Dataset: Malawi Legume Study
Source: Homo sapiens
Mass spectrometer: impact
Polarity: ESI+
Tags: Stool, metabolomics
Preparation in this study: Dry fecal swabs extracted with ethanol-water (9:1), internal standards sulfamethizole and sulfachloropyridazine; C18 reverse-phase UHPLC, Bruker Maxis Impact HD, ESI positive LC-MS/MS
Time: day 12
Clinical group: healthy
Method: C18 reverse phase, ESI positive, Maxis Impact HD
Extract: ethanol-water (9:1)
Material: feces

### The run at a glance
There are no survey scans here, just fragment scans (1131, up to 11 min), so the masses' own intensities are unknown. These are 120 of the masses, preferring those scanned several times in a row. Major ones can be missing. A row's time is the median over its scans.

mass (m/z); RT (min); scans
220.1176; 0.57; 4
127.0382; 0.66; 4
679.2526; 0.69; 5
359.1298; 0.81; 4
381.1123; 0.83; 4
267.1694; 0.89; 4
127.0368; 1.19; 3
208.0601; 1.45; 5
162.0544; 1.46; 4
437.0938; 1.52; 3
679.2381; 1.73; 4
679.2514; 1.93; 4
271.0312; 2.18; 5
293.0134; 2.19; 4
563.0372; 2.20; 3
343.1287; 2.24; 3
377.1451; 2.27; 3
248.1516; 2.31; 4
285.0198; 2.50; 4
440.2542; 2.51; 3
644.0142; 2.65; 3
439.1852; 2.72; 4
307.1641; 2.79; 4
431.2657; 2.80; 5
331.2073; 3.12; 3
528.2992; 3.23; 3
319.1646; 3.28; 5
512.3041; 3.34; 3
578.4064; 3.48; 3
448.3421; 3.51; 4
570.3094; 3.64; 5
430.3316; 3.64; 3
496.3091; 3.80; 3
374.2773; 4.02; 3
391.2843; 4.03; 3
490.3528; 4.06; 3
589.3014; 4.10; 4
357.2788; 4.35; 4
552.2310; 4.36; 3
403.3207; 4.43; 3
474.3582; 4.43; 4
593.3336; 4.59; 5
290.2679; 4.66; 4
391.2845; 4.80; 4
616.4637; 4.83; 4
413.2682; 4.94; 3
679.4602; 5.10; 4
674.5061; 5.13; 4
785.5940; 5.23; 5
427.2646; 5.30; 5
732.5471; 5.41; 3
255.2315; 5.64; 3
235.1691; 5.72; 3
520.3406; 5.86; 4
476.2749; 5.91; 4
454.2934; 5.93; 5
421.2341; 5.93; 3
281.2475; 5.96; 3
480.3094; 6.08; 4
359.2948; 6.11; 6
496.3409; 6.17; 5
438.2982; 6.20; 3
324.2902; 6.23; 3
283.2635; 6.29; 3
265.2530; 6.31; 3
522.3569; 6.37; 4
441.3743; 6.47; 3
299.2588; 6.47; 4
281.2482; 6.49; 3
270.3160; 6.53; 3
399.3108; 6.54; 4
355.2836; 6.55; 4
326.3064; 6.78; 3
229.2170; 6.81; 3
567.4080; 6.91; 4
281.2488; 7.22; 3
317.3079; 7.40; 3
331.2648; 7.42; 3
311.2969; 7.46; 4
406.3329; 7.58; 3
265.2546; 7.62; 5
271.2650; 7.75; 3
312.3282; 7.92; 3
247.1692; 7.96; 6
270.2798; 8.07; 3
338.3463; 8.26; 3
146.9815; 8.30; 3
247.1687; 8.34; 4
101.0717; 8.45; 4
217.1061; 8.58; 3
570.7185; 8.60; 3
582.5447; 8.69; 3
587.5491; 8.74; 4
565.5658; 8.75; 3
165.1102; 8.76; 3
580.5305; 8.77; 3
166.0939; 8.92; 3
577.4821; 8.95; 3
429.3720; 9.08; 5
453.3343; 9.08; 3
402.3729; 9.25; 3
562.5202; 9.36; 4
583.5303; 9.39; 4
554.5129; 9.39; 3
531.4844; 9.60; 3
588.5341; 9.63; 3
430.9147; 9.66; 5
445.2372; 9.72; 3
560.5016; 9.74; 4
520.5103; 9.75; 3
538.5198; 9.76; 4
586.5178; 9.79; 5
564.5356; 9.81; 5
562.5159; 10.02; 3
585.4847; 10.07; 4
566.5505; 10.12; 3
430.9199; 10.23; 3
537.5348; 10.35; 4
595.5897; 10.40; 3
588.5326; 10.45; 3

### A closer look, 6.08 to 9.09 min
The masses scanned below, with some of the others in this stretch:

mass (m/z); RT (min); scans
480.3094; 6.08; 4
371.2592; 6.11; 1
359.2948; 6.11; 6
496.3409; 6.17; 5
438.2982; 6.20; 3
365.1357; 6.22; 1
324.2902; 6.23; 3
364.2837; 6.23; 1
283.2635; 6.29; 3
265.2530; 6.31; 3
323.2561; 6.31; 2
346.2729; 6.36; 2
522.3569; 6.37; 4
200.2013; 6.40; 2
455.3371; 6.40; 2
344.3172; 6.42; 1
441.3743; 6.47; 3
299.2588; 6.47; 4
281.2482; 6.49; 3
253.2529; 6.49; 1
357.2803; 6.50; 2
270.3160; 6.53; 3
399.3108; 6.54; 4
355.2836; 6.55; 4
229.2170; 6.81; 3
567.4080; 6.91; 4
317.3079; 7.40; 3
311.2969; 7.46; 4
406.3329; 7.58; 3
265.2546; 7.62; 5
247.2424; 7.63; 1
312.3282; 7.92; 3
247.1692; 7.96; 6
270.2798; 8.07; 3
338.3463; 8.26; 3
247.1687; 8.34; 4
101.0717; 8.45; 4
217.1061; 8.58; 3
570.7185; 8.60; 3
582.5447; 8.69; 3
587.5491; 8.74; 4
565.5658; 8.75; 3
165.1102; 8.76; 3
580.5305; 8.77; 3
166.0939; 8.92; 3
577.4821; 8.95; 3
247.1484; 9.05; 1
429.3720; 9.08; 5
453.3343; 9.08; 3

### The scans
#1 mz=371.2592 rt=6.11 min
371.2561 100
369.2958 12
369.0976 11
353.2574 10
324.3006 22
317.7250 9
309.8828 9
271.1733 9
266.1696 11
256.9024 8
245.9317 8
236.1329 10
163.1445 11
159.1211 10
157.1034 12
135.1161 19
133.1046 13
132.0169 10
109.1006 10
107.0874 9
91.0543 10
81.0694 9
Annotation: Best ion formula, uncertain: C24H35O3+. This spectrum alone may not be enough to confirm it.

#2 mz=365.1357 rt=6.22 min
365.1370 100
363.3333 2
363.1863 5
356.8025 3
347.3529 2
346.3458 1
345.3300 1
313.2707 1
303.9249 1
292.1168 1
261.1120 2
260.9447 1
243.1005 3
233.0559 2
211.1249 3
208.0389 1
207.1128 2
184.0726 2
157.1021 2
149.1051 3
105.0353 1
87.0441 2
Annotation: By mass alone: 157.1021 C12H13+, 87.0441 C4H7O2+.

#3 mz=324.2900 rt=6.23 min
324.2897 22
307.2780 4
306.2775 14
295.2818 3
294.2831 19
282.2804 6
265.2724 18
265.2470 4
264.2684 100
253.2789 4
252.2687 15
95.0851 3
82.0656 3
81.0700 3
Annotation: A weak lead: Cer 20:1;O2, C20H39NO3, [M+H-H2O]+.
Annotated peaks:
- m/z 324.2897 precursor
- m/z 306.2775 C20H36NO+ (H2O lost)
- m/z 282.2804 C18H36NO+ (C2H2O lost)
- m/z 264.2684 C18H34N+ (C2H4O2 lost)
- m/z 252.2687 C17H34N+ (C3H4O2 lost)

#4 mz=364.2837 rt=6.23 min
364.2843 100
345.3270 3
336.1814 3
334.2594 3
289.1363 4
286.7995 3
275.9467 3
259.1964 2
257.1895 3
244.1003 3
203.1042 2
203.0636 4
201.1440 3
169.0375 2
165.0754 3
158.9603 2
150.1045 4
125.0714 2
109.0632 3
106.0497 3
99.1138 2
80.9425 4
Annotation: Composition C20H39NNaO3+; not identified further. Another ion of the same compound would help confirm this.

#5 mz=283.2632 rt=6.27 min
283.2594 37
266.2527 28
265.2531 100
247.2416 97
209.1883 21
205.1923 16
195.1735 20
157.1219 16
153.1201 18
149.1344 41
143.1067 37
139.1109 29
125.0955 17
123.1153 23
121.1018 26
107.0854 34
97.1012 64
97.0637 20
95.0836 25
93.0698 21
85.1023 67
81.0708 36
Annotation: A weak lead: FA 18:1, C18H34O2, [M+H]+.
Annotated peaks:
- m/z 283.2594 precursor
- m/z 265.2531 C18H33O+ (H2O lost)
- m/z 247.2416 C18H31+ (2 H2O lost)
- m/z 209.1883 C14H25O+ (C4H10O lost)
- m/z 195.1735 C13H23O+ (C5H12O lost)
- m/z 157.1219 C9H17O2+ (C9H18 lost)
- m/z 143.1067 C8H15O2+ (C10H20 lost)
- m/z 139.1109 C9H15O+ (C9H20O lost)
- m/z 125.0955 C8H13O+ (C10H22O lost)
- m/z 123.1153 C9H15+ (C9H20O2 lost)
- m/z 121.1018 C9H13+
- m/z 107.0854 C8H11+
- m/z 97.1012 C7H13+ (C11H22O2 lost)
- m/z 97.0637 C6H9O+ (C12H26O lost)
- m/z 93.0698 C7H9+
- m/z 81.0708 C6H9+

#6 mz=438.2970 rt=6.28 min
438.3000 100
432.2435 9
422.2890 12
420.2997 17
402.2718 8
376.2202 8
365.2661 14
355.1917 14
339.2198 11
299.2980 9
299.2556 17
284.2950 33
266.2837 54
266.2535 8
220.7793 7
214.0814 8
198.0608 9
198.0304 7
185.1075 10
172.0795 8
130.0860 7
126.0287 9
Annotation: Composition C21H45NO6P+; not identified further. This scan alone may not settle the call.

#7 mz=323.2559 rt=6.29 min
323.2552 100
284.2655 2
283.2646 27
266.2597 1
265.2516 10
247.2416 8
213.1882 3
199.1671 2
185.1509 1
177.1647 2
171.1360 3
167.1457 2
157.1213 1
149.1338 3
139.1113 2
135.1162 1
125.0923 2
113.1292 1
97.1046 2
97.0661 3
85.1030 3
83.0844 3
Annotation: Best ion formula, uncertain: C18H36NaO3+.
Annotated peaks:
- m/z 323.2552 precursor
- m/z 283.2646 C18H35O2+ (HNaO lost)
- m/z 247.2416 C18H31+
- m/z 177.1647 C13H21+
- m/z 157.1213 C9H17O2+ (C9H19NaO lost)
- m/z 139.1113 C9H15O+
- m/z 135.1162 C10H15+
- m/z 125.0923 C6H14NaO+ (C12H22O2 lost)
- m/z 83.0844 C6H11+

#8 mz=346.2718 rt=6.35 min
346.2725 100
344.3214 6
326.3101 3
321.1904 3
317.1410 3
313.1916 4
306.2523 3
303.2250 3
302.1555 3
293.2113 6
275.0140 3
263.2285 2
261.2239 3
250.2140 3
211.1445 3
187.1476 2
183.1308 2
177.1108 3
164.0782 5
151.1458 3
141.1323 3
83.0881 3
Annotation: Best ion formula, uncertain: C22H36NO2+. This scan alone may not settle the call.

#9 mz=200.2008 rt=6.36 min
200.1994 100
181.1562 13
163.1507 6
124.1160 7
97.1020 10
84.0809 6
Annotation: C12H26NO+; most likely C12H25NO as [M+H]+. No structure assigned.

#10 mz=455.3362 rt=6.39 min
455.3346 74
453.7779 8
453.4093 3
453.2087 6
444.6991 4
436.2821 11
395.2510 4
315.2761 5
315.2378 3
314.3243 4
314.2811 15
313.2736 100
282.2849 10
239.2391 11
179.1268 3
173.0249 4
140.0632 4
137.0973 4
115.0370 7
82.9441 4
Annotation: Best ion formula, uncertain: C24H48NaO6+. This scan alone may not settle the call.
Annotated peaks:
- m/z 455.3346 precursor
- m/z 313.2736 C19H37O3+ (C5H11NaO3 lost)
- m/z 115.0370 C3H8NaO3+

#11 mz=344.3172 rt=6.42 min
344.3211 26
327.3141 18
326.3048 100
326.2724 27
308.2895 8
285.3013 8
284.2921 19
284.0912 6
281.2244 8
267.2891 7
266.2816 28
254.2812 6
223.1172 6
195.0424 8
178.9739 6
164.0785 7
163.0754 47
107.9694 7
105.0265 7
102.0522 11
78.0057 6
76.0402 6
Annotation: A weak lead: Cer 20:0;O2, C20H41NO3, [M+H]+.
Annotated peaks:
- m/z 326.3048 C20H40NO2+ (H2O lost)
- m/z 284.2921 C18H38NO+ (C2H4O2 lost)
- m/z 266.2816 C18H36N+ (C2H6O3 lost)
- m/z 76.0402 C2H6NO2+

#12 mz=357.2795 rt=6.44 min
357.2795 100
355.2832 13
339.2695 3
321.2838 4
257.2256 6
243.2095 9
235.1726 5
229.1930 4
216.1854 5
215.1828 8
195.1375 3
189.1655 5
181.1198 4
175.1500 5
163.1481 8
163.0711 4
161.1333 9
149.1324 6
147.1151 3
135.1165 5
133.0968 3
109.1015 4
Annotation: Composition C24H37O2+; not identified further.

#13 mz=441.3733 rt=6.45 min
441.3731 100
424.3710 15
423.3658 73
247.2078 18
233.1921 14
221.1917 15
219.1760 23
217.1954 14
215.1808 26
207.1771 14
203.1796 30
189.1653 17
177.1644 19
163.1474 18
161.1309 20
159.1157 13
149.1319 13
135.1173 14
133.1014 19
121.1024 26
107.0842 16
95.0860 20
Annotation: Composition C30H49O2+; not identified further.

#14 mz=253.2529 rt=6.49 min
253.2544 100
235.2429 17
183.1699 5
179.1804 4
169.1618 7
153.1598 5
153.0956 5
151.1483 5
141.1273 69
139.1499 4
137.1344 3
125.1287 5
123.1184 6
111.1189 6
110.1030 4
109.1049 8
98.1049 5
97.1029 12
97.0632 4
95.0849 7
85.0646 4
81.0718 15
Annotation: Losses from the precursor: H2O to 235.2429. Tentative formulas, best first: C17H33O+, score 0.87. Under C17H33O+: assigned ions: 235.2429 C17H31+, 179.1804 C13H23+, 151.1483 C11H19+, 141.1273 C9H17O+, 95.0849 C7H11+, 85.0646 C5H9O+.

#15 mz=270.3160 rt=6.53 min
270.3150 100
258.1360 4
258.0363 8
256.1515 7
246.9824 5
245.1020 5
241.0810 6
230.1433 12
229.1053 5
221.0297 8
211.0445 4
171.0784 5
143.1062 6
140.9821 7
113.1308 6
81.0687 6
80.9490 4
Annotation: Best ion formula, uncertain: C18H40N+.

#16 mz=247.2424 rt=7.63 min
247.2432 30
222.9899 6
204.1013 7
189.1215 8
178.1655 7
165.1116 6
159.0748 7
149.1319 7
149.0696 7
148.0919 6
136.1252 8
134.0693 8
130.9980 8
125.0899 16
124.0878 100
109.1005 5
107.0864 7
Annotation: Composition C18H31+; not identified further. This scan alone may not settle the call. Some main peaks are unassigned, so the spectrum may be mixed.

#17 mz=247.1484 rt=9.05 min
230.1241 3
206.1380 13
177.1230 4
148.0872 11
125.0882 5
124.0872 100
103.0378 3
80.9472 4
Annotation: Tentative formulas, best first: C11H23N2O2S+, score 0.10.

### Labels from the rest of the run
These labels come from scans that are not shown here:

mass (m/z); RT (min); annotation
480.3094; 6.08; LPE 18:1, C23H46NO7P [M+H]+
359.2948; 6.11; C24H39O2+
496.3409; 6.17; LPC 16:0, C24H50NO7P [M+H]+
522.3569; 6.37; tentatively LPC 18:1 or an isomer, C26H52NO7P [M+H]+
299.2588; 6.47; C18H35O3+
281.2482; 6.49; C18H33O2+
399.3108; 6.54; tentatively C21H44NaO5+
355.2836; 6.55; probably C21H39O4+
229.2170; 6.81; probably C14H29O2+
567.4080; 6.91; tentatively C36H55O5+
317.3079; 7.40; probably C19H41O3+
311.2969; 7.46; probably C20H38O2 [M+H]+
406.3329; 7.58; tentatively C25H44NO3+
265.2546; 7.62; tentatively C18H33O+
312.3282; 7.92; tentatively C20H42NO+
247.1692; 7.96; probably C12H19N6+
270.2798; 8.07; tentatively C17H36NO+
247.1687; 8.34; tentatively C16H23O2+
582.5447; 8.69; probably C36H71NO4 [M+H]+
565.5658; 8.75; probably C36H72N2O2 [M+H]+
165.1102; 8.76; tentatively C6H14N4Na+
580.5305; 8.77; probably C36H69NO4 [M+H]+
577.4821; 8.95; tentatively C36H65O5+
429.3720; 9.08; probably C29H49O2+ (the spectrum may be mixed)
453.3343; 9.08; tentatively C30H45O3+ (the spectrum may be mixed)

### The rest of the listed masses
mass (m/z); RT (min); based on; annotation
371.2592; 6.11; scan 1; tentatively C24H35O3+
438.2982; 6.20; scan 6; probably C21H45NO6P+
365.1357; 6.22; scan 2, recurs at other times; unlabelled (perhaps background, or a peak's tail)
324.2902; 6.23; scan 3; tentatively Cer 20:1;O2, C20H39NO3 [M+H-H2O]+
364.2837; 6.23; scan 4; probably C20H39NNaO3+
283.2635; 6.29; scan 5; tentatively FA 18:1, C18H34O2 [M+H]+
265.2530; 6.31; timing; probably [M+H-H2O]+ of the molecule that gives 283.2635 (tentatively FA 18:1)
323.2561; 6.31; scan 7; tentatively C18H36NaO3+
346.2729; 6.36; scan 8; tentatively C22H36NO2+
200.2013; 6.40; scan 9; probably C12H25NO [M+H]+
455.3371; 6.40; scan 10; tentatively C24H48NaO6+
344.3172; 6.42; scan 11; tentatively Cer 20:0;O2, C20H41NO3 [M+H]+
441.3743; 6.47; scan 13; probably C30H49O2+
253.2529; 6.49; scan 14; unlabelled
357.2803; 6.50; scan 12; probably C24H37O2+
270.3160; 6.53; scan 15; tentatively C18H40N+
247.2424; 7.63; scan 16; probably C18H31+ (the spectrum may be mixed)
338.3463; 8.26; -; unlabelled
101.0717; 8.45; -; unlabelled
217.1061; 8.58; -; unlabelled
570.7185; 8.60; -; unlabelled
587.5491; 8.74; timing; probably [M+Na]+ of the molecule that gives 565.5658 (C36H72N2O2)
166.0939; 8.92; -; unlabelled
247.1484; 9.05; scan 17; unlabelled

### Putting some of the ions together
- At 6.29 min, 2 masses probably come from one molecule, tentatively FA 18:1 (C18H34O2): 283.2635 [M+H]+ and 265.2530 [M+H-H2O]+.
- At 8.75 min, 2 masses probably come from one molecule, C36H72N2O2: 565.5658 [M+H]+ and 587.5491 [M+Na]+.